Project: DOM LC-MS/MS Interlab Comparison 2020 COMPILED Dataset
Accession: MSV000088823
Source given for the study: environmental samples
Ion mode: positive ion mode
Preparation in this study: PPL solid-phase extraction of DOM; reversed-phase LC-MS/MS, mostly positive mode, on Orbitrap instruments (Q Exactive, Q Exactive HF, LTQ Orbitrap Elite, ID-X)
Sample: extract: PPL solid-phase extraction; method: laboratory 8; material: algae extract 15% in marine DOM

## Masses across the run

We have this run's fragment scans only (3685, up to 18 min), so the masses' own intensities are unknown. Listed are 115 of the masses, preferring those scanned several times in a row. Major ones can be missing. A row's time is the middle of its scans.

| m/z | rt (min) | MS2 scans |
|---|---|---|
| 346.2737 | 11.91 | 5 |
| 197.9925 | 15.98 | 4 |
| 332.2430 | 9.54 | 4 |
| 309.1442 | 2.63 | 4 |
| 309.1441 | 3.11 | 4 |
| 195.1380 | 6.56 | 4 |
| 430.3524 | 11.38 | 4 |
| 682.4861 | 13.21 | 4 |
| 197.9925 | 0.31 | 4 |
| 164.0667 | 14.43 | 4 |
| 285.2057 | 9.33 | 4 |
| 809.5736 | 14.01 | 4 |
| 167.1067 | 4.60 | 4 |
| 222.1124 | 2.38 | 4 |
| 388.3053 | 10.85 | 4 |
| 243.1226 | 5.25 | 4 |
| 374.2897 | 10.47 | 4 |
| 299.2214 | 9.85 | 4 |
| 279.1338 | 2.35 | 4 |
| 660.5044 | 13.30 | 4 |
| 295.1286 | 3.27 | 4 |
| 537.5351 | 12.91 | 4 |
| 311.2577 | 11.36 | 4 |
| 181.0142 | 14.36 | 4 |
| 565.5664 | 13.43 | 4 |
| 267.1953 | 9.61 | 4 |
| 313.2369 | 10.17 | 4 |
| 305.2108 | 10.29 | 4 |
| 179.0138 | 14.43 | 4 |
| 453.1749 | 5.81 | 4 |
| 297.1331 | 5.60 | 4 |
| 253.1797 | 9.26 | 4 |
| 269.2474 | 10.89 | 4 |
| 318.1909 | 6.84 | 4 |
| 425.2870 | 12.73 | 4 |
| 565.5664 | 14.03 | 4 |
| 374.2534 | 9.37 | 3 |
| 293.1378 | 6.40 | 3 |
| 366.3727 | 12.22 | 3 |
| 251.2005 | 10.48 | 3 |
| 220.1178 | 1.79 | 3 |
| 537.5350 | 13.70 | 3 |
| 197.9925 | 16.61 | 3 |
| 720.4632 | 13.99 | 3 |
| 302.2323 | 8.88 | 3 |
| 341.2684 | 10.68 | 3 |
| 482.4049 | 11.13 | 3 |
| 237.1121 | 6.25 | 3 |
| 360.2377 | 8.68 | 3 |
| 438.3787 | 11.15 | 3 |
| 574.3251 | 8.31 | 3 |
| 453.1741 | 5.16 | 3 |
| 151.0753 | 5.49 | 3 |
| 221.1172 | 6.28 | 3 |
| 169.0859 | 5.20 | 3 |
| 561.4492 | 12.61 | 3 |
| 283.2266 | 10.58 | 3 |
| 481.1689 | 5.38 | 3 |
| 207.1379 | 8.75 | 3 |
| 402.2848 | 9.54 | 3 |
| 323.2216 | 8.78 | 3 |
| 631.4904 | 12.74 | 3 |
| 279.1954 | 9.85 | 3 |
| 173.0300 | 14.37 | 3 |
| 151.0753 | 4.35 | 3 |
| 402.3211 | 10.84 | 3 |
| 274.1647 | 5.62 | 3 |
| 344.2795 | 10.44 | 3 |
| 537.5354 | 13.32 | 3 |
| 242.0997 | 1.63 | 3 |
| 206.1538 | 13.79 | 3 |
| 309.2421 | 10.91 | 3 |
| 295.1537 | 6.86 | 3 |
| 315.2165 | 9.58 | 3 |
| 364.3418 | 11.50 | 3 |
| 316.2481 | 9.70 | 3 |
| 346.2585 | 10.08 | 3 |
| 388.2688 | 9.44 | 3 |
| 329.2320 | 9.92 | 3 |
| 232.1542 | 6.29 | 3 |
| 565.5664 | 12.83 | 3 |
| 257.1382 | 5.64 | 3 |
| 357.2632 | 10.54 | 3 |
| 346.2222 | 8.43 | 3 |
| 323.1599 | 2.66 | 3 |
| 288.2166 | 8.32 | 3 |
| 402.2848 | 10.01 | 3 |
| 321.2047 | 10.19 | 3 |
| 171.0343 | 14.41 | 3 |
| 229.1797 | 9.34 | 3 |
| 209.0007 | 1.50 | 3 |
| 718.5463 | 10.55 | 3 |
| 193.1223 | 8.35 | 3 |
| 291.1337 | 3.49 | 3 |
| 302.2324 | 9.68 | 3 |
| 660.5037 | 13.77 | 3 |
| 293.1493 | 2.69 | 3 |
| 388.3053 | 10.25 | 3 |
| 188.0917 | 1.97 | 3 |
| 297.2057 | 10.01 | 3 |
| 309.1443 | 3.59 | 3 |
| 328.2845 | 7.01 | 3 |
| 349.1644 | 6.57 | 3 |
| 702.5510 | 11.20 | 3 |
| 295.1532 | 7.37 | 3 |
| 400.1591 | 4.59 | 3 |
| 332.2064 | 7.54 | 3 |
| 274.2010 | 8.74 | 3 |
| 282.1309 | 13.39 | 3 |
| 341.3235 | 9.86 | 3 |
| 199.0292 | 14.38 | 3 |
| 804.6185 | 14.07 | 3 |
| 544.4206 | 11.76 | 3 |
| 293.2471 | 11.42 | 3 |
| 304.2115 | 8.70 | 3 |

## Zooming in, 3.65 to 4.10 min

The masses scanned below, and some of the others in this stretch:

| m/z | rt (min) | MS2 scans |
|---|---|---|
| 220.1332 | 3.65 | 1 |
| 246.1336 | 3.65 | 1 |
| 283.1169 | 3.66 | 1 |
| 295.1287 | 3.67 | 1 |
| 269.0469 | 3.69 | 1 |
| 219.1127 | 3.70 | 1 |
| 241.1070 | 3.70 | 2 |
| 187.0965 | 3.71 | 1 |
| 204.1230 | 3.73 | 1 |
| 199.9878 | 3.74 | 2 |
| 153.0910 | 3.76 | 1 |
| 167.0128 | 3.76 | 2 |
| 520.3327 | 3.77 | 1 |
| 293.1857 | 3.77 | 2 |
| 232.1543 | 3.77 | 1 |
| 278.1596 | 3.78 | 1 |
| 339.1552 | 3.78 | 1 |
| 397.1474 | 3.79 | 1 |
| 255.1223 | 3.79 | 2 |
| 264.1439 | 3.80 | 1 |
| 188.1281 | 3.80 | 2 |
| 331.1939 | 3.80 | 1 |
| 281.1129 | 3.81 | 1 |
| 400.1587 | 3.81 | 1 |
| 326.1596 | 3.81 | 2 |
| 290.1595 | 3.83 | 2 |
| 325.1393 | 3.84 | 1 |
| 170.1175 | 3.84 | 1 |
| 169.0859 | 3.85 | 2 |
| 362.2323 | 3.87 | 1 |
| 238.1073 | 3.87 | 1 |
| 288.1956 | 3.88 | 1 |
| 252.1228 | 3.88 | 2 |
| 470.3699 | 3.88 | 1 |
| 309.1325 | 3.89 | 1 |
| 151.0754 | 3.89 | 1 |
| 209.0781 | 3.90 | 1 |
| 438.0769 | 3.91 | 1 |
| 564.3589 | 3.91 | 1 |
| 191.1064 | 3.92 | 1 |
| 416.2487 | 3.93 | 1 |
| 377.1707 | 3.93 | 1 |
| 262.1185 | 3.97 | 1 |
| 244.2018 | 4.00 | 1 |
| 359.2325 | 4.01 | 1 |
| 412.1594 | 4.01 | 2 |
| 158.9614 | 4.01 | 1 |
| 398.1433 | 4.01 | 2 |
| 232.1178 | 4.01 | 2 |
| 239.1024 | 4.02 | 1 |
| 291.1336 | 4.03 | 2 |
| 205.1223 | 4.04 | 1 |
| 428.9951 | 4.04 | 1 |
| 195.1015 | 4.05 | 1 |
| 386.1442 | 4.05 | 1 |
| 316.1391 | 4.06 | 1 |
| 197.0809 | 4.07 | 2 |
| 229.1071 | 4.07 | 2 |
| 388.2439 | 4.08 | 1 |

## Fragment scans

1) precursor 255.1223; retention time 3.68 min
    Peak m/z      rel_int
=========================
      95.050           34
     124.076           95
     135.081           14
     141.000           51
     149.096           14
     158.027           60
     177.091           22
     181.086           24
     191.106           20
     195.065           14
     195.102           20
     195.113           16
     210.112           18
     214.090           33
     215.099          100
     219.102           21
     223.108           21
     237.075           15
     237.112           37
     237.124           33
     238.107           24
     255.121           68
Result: Neutral losses: H2O to 237.112, 2 H2O to 219.102, C2H4O2 to 195.102, CH2O2 + H2O to 191.106. Low-mass fragments fit 149.096 C10H13O+, 135.081 C9H11O+, 124.076 C7H10NO+, 95.050 C6H7O+.

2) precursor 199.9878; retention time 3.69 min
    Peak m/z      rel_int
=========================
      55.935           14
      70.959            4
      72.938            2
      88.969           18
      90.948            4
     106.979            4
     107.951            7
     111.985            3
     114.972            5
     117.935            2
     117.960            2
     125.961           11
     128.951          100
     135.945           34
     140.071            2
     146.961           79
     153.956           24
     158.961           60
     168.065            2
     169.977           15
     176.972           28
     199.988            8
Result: Likely inorganic or metal-containing ion.

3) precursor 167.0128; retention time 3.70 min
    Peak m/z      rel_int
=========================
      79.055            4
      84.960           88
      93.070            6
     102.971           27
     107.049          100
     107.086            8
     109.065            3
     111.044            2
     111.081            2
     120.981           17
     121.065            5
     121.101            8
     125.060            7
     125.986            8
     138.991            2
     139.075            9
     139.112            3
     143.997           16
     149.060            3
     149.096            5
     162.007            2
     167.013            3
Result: Likely inorganic or metal-containing ion. A better scan would help confirm this.

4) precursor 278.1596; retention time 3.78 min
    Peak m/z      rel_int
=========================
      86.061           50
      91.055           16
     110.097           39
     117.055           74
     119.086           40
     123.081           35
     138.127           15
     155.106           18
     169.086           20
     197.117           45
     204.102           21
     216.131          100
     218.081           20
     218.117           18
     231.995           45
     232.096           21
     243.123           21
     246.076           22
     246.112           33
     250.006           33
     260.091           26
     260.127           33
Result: Ion formula C12H24NO6+; adduct and structure open. A better scan would help confirm this.

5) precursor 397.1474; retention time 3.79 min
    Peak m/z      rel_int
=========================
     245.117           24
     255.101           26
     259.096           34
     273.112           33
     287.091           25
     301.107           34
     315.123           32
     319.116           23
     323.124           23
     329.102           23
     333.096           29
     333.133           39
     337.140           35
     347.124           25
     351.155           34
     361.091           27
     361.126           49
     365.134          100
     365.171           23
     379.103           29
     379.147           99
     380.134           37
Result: Neutral losses: 2 H2O to 361.126, CH2O2 + H2O to 333.133.

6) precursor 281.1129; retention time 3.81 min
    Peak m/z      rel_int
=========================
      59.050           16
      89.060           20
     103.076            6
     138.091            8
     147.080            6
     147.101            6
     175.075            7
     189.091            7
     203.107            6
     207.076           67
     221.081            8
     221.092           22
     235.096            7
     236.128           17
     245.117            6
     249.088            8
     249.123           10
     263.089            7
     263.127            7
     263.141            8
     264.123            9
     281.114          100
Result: C13H17N2O5+; most likely C13H16N2O5 as [M+H]+. No structure assigned.
Fragment ions: 59.050 C3H7O+; 89.060 C4H9O2+; 103.076 C5H11O2+; 138.091 C8H12NO+; 147.080 C10H11O+; 175.075 C11H11O2+; 189.091 C12H13O2+ (CH4N2O3 lost); 207.076 C10H11N2O3+ (C3H6O2 lost); 221.081 C12H13O4+ (CH4N2O lost); 221.092 C11H13N2O3+ (C2H4O2 lost); 249.088 C12H13N2O4+ (CH4O lost); 281.114 C13H17N2O5+ (precursor)

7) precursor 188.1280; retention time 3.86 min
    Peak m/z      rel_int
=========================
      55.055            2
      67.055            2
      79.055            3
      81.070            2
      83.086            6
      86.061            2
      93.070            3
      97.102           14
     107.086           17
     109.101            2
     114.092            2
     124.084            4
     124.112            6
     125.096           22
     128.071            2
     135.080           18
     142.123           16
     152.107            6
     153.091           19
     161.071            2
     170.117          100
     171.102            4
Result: [M+H]+ of C9H17NO3; best candidate, uncertain: 9-amino-9-oxononanoic acid, NC(=O)CCCCCCCC(=O)O. Class: Fatty Acyls.
Ranked candidates for C9H17NO3 [M+H]+: 9-amino-9-oxononanoic acid, NC(=O)CCCCCCCC(=O)O (0.53); 8-amino-7-oxononanoic acid, CC(N)C(=O)CCCCCC(=O)O (0.07); 8-amino-2-methyl-8-oxooctanoic acid, CC(CCCCCC(N)=O)C(=O)O (0.05); other (0.35)
Fragment ions: 83.086 C6H11+; 97.102 C7H13+ (C2H5NO3 lost); 107.086 C8H11+; 124.112 C8H14N+ (CH2O2 + H2O lost); 125.096 C8H13O+ (CH5NO2 lost); 135.080 C9H11O+ (2 H2O + NH3 lost); 142.123 C8H16NO+ (CH2O2 lost); 152.107 C9H14NO+ (2 H2O lost); 153.091 C9H13O2+ (H2O + NH3 lost); 170.117 C9H16NO2+ (H2O lost); 171.102 C9H15O3+ (NH3 lost)

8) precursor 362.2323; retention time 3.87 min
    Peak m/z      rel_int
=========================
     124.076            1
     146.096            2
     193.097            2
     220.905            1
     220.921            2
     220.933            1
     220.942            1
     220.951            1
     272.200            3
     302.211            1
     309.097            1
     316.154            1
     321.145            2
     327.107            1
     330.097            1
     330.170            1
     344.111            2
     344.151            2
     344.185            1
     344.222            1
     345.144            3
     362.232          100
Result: Ion formula probably C21H32NO4+.

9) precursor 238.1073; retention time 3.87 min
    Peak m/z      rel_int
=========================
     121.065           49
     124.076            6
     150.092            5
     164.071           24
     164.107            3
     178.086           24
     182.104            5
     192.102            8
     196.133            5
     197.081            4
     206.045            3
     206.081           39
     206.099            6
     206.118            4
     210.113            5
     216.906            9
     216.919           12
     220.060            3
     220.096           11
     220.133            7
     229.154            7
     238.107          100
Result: C12H16NO4+; most likely C12H15NO4 as [M+H]+. No structure assigned.
Fragment ions: 121.065 C8H9O+; 124.076 C7H10NO+; 150.092 C9H12NO+ (C3H4O3 lost); 164.071 C9H10NO2+ (C3H6O2 lost); 164.107 C10H14NO+ (C2H2O3 lost); 178.086 C10H12NO2+ (C2H4O2 lost); 192.102 C11H14NO2+ (CH2O2 lost); 197.081 C10H13O4+ (C2H3N lost); 206.081 C11H12NO3+ (CH4O lost); 210.113 C11H16NO3+ (CO lost); 220.096 C12H14NO3+ (H2O lost); 238.107 C12H16NO4+ (precursor)

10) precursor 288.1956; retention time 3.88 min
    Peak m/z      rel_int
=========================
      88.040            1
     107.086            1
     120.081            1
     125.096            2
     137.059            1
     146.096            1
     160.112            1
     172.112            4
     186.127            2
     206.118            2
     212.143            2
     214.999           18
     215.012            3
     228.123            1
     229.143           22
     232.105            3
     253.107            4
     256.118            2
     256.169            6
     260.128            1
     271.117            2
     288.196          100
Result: Ion formula probably C18H26NO2+.

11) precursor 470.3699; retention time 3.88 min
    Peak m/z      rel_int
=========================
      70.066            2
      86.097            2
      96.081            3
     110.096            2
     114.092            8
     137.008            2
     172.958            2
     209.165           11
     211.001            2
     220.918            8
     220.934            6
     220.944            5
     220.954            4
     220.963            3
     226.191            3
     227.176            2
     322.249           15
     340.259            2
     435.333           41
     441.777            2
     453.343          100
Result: [M+NH4]+ of C24H44N4O4; best candidate, uncertain: O=C1CCCCCNC(=O)CCCCCNC(=O)CCCCCNC(=O)CCCCCN1.
Ranked candidates for C24H44N4O4 [M+NH4]+: O=C1CCCCCNC(=O)CCCCCNC(=O)CCCCCNC(=O)CCCCCN1 (0.61); other (0.39)
Fragment ions: 114.092 C6H12NO+; 209.165 C12H21N2O+; 322.249 C18H32N3O2+; 435.333 C24H43N4O3+ (H2O + NH3 lost); 453.343 C24H45N4O4+ (NH3 lost)

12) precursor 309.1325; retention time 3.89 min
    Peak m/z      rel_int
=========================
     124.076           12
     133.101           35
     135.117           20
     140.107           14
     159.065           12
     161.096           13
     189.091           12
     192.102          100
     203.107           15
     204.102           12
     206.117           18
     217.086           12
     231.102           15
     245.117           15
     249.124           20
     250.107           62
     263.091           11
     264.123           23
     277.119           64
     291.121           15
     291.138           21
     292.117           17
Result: Ion formula probably C16H21O6+. A better scan would help confirm this.

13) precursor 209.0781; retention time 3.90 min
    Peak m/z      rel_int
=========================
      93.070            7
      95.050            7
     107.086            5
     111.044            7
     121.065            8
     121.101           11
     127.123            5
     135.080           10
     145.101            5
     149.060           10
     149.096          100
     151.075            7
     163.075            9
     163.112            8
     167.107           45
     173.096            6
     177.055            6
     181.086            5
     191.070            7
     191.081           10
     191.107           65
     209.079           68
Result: Ion formula probably C9H14NaO4+.

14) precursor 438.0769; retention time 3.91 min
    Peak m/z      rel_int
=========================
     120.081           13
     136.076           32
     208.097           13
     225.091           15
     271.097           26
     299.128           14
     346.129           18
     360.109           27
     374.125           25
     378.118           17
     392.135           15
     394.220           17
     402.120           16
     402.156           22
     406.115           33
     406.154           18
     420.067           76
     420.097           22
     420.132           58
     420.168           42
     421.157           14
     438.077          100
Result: Neutral losses: H2O to 420.067. Low-mass fragments fit 136.076 C8H10NO+, 120.081 C8H10N+.

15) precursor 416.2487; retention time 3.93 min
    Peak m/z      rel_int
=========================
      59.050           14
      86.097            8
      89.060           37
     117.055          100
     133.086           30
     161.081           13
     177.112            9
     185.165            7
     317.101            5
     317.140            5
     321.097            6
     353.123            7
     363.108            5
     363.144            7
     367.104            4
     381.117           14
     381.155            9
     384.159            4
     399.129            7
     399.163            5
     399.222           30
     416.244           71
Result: Low-mass fragments fit 133.086 C6H13O3+, 117.055 C5H9O3+, 89.060 C4H9O2+, 86.097 C5H12N+. Formula candidates: C17H38NO10+ 0.50.

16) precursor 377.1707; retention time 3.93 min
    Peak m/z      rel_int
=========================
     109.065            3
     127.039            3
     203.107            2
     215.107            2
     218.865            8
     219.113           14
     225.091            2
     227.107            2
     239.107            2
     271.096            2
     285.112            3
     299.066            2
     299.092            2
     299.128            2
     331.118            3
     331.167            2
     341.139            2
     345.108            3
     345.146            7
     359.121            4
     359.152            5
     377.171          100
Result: Ion formula probably C19H25N2O6+.
Fragment ions: 109.065 C7H9O+; 127.039 C6H7O3+; 203.107 C13H15O2+; 215.107 C14H15O2+; 219.113 C12H15N2O2+; 225.091 C15H13O2+; 227.107 C15H15O2+; 239.107 C16H15O2+; 271.096 C16H15O4+; 285.112 C17H17O4+ (C2H8N2O2 lost); 299.092 C17H15O5+; 299.128 C18H19O4+ (CH6N2O2 lost); 331.118 C18H19O6+ (CH6N2 lost); 345.146 C18H21N2O5+ (CH4O lost); 377.171 C19H25N2O6+ (precursor)

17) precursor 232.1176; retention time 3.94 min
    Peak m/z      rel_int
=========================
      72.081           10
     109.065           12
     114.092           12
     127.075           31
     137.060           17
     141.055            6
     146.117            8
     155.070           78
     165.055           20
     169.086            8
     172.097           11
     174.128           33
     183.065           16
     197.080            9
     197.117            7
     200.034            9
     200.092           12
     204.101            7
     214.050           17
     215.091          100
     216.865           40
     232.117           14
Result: C10H18NO5+; most likely C10H14O5 as [M+NH4]+. No structure assigned.
Fragment ions: 109.065 C7H9O+; 127.075 C7H11O2+; 137.060 C8H9O2+; 141.055 C7H9O3+ (C3H9NO2 lost); 155.070 C8H11O3+ (C2H7NO2 lost); 165.055 C9H9O3+; 169.086 C9H13O3+ (CH5NO2 lost); 172.097 C8H14NO3+ (C2H4O2 lost); 183.065 C9H11O4+; 197.080 C10H13O4+ (H2O + NH3 lost); 200.092 C9H14NO4+ (CH4O lost); 215.091 C10H15O5+ (NH3 lost); 232.117 C10H18NO5+ (precursor)

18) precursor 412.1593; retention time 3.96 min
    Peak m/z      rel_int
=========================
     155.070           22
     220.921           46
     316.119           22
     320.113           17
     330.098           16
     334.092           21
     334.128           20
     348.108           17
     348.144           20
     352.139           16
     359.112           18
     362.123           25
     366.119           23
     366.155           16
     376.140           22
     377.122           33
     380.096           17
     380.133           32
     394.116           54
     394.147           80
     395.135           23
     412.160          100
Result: Neutral losses: NH3 to 395.135, CH4O to 380.133, C2H6O to 366.119, CH2O2 + H2O to 348.144.

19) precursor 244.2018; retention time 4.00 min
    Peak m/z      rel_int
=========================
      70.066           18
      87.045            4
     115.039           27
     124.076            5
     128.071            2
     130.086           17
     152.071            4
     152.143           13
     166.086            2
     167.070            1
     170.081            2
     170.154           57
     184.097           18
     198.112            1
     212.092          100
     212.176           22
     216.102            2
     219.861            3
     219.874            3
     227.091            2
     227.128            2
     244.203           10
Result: Ion formula probably C12H26N3O2+. Another ion of the same compound would help confirm this.

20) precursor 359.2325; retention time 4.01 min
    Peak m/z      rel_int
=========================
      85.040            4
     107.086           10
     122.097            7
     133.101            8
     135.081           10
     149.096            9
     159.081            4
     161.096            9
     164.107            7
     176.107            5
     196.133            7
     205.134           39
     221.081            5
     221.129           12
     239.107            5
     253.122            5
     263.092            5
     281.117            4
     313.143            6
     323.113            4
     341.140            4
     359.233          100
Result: Ion formula C21H31N2O3+; adduct and structure open. A better scan would help confirm this.
Fragment ions: 85.040 C3H5N2O+; 107.086 C8H11+; 122.097 C8H12N+; 133.101 C10H13+; 135.081 C9H11O+; 149.096 C10H13O+; 159.081 C11H11O+; 161.096 C11H13O+; 164.107 C10H14NO+; 176.107 C11H14NO+; 196.133 C11H18NO2+; 205.134 C12H17N2O+; 221.129 C12H17N2O2+; 359.233 C21H31N2O3+ (precursor)

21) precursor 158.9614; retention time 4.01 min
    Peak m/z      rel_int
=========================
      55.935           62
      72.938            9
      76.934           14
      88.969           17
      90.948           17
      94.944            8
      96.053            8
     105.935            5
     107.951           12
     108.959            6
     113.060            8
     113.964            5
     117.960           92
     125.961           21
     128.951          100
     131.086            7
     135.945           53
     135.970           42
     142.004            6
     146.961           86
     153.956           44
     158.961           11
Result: Likely salt cluster ion.

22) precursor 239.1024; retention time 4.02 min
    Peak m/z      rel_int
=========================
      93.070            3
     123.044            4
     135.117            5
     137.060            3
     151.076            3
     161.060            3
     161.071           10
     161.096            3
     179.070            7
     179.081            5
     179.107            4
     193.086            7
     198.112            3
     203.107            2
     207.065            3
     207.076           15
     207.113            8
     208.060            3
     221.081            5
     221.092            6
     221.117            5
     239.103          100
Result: C11H15N2O4+; most likely C11H14N2O4 as [M+H]+. No structure assigned.
Fragment ions: 93.070 C7H9+; 123.044 C7H7O2+; 135.117 C10H15+; 137.060 C8H9O2+; 151.076 C9H11O2+ (C2H4N2O2 lost); 161.060 C10H9O2+ (CH6N2O2 lost); 161.071 C9H9N2O+ (C2H6O3 lost); 179.070 C10H11O3+ (CH4N2O lost); 179.081 C9H11N2O2+ (C2H4O2 lost); 207.076 C10H11N2O3+ (CH4O lost); 208.060 C10H10NO4+ (CH5N lost); 221.092 C11H13N2O3+ (H2O lost); 239.103 C11H15N2O4+ (precursor)

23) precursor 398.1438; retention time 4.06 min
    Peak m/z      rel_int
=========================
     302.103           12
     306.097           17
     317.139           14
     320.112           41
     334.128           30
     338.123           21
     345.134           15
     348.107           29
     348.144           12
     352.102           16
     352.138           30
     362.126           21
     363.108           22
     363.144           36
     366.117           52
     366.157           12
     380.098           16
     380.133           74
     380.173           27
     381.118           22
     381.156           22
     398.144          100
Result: Ion formula probably C18H24NO9+.

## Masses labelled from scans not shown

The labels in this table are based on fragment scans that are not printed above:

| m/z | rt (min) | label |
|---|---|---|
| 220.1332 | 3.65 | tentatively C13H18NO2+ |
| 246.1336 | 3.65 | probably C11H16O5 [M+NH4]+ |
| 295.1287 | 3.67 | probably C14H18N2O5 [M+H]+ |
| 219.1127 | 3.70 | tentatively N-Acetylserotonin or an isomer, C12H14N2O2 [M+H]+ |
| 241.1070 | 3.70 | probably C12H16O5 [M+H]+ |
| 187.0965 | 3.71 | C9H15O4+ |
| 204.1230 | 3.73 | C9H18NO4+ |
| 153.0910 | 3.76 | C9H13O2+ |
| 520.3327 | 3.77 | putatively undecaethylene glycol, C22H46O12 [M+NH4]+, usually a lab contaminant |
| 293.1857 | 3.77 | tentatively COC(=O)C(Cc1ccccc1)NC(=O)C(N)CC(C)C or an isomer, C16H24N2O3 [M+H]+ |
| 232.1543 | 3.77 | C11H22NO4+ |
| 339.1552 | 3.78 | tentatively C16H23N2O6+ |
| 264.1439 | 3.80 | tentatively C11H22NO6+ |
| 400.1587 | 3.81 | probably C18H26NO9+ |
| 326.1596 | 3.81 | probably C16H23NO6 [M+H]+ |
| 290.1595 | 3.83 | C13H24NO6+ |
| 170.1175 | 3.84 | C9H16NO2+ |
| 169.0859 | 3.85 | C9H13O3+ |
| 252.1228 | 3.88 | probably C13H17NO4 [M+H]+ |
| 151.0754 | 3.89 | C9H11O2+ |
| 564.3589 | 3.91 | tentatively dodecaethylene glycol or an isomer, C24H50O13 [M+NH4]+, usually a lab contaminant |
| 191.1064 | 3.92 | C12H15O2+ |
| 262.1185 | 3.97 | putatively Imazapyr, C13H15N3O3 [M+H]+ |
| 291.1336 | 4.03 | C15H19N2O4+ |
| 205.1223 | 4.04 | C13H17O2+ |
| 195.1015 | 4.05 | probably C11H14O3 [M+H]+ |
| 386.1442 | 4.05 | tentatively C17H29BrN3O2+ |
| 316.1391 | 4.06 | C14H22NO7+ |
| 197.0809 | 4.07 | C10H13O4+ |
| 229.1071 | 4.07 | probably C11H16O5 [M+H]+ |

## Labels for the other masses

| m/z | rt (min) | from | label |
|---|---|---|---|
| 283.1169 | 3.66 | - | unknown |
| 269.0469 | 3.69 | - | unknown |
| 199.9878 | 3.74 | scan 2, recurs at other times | probably an inorganic or metal-containing ion (perhaps background, or a peak's tail) |
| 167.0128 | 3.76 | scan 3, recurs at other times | probably an inorganic or metal-containing ion (perhaps background, or a peak's tail) |
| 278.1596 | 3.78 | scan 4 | probably C12H24NO6+ |
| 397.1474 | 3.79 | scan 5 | unknown |
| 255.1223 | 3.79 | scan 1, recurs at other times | unknown (perhaps background, or a peak's tail) |
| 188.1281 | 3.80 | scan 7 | tentatively 9-amino-9-oxononanoic acid, C9H17NO3 [M+H]+ |
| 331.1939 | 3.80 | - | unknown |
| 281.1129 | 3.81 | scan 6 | probably C13H16N2O5 [M+H]+ |
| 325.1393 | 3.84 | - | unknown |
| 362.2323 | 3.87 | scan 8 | tentatively C21H32NO4+ |
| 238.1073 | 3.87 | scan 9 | probably C12H15NO4 [M+H]+ |
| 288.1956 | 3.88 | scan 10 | tentatively C18H26NO2+ |
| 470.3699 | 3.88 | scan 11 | tentatively O=C1CCCCCNC(=O)CCCCCNC(=O)CCCCCNC(=O)CCCCCN1, C24H44N4O4 [M+NH4]+, usually a lab contaminant |
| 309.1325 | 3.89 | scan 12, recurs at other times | tentatively C16H21O6+ (perhaps background, or a peak's tail) |
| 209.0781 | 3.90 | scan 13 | tentatively C9H14NaO4+ |
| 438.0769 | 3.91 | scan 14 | unknown |
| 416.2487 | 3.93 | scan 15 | unknown |
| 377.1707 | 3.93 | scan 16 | tentatively C19H25N2O6+ |
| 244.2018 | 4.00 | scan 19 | tentatively C12H26N3O2+ |
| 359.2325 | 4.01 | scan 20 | probably C21H31N2O3+ |
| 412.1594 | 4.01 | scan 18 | unknown |
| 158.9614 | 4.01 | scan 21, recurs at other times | probably a salt cluster ion (perhaps background, or a peak's tail) |
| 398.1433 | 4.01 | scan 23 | tentatively C18H24NO9+ |
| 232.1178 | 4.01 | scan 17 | probably C10H14O5 [M+NH4]+ |
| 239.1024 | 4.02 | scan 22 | probably C11H14N2O4 [M+H]+ |
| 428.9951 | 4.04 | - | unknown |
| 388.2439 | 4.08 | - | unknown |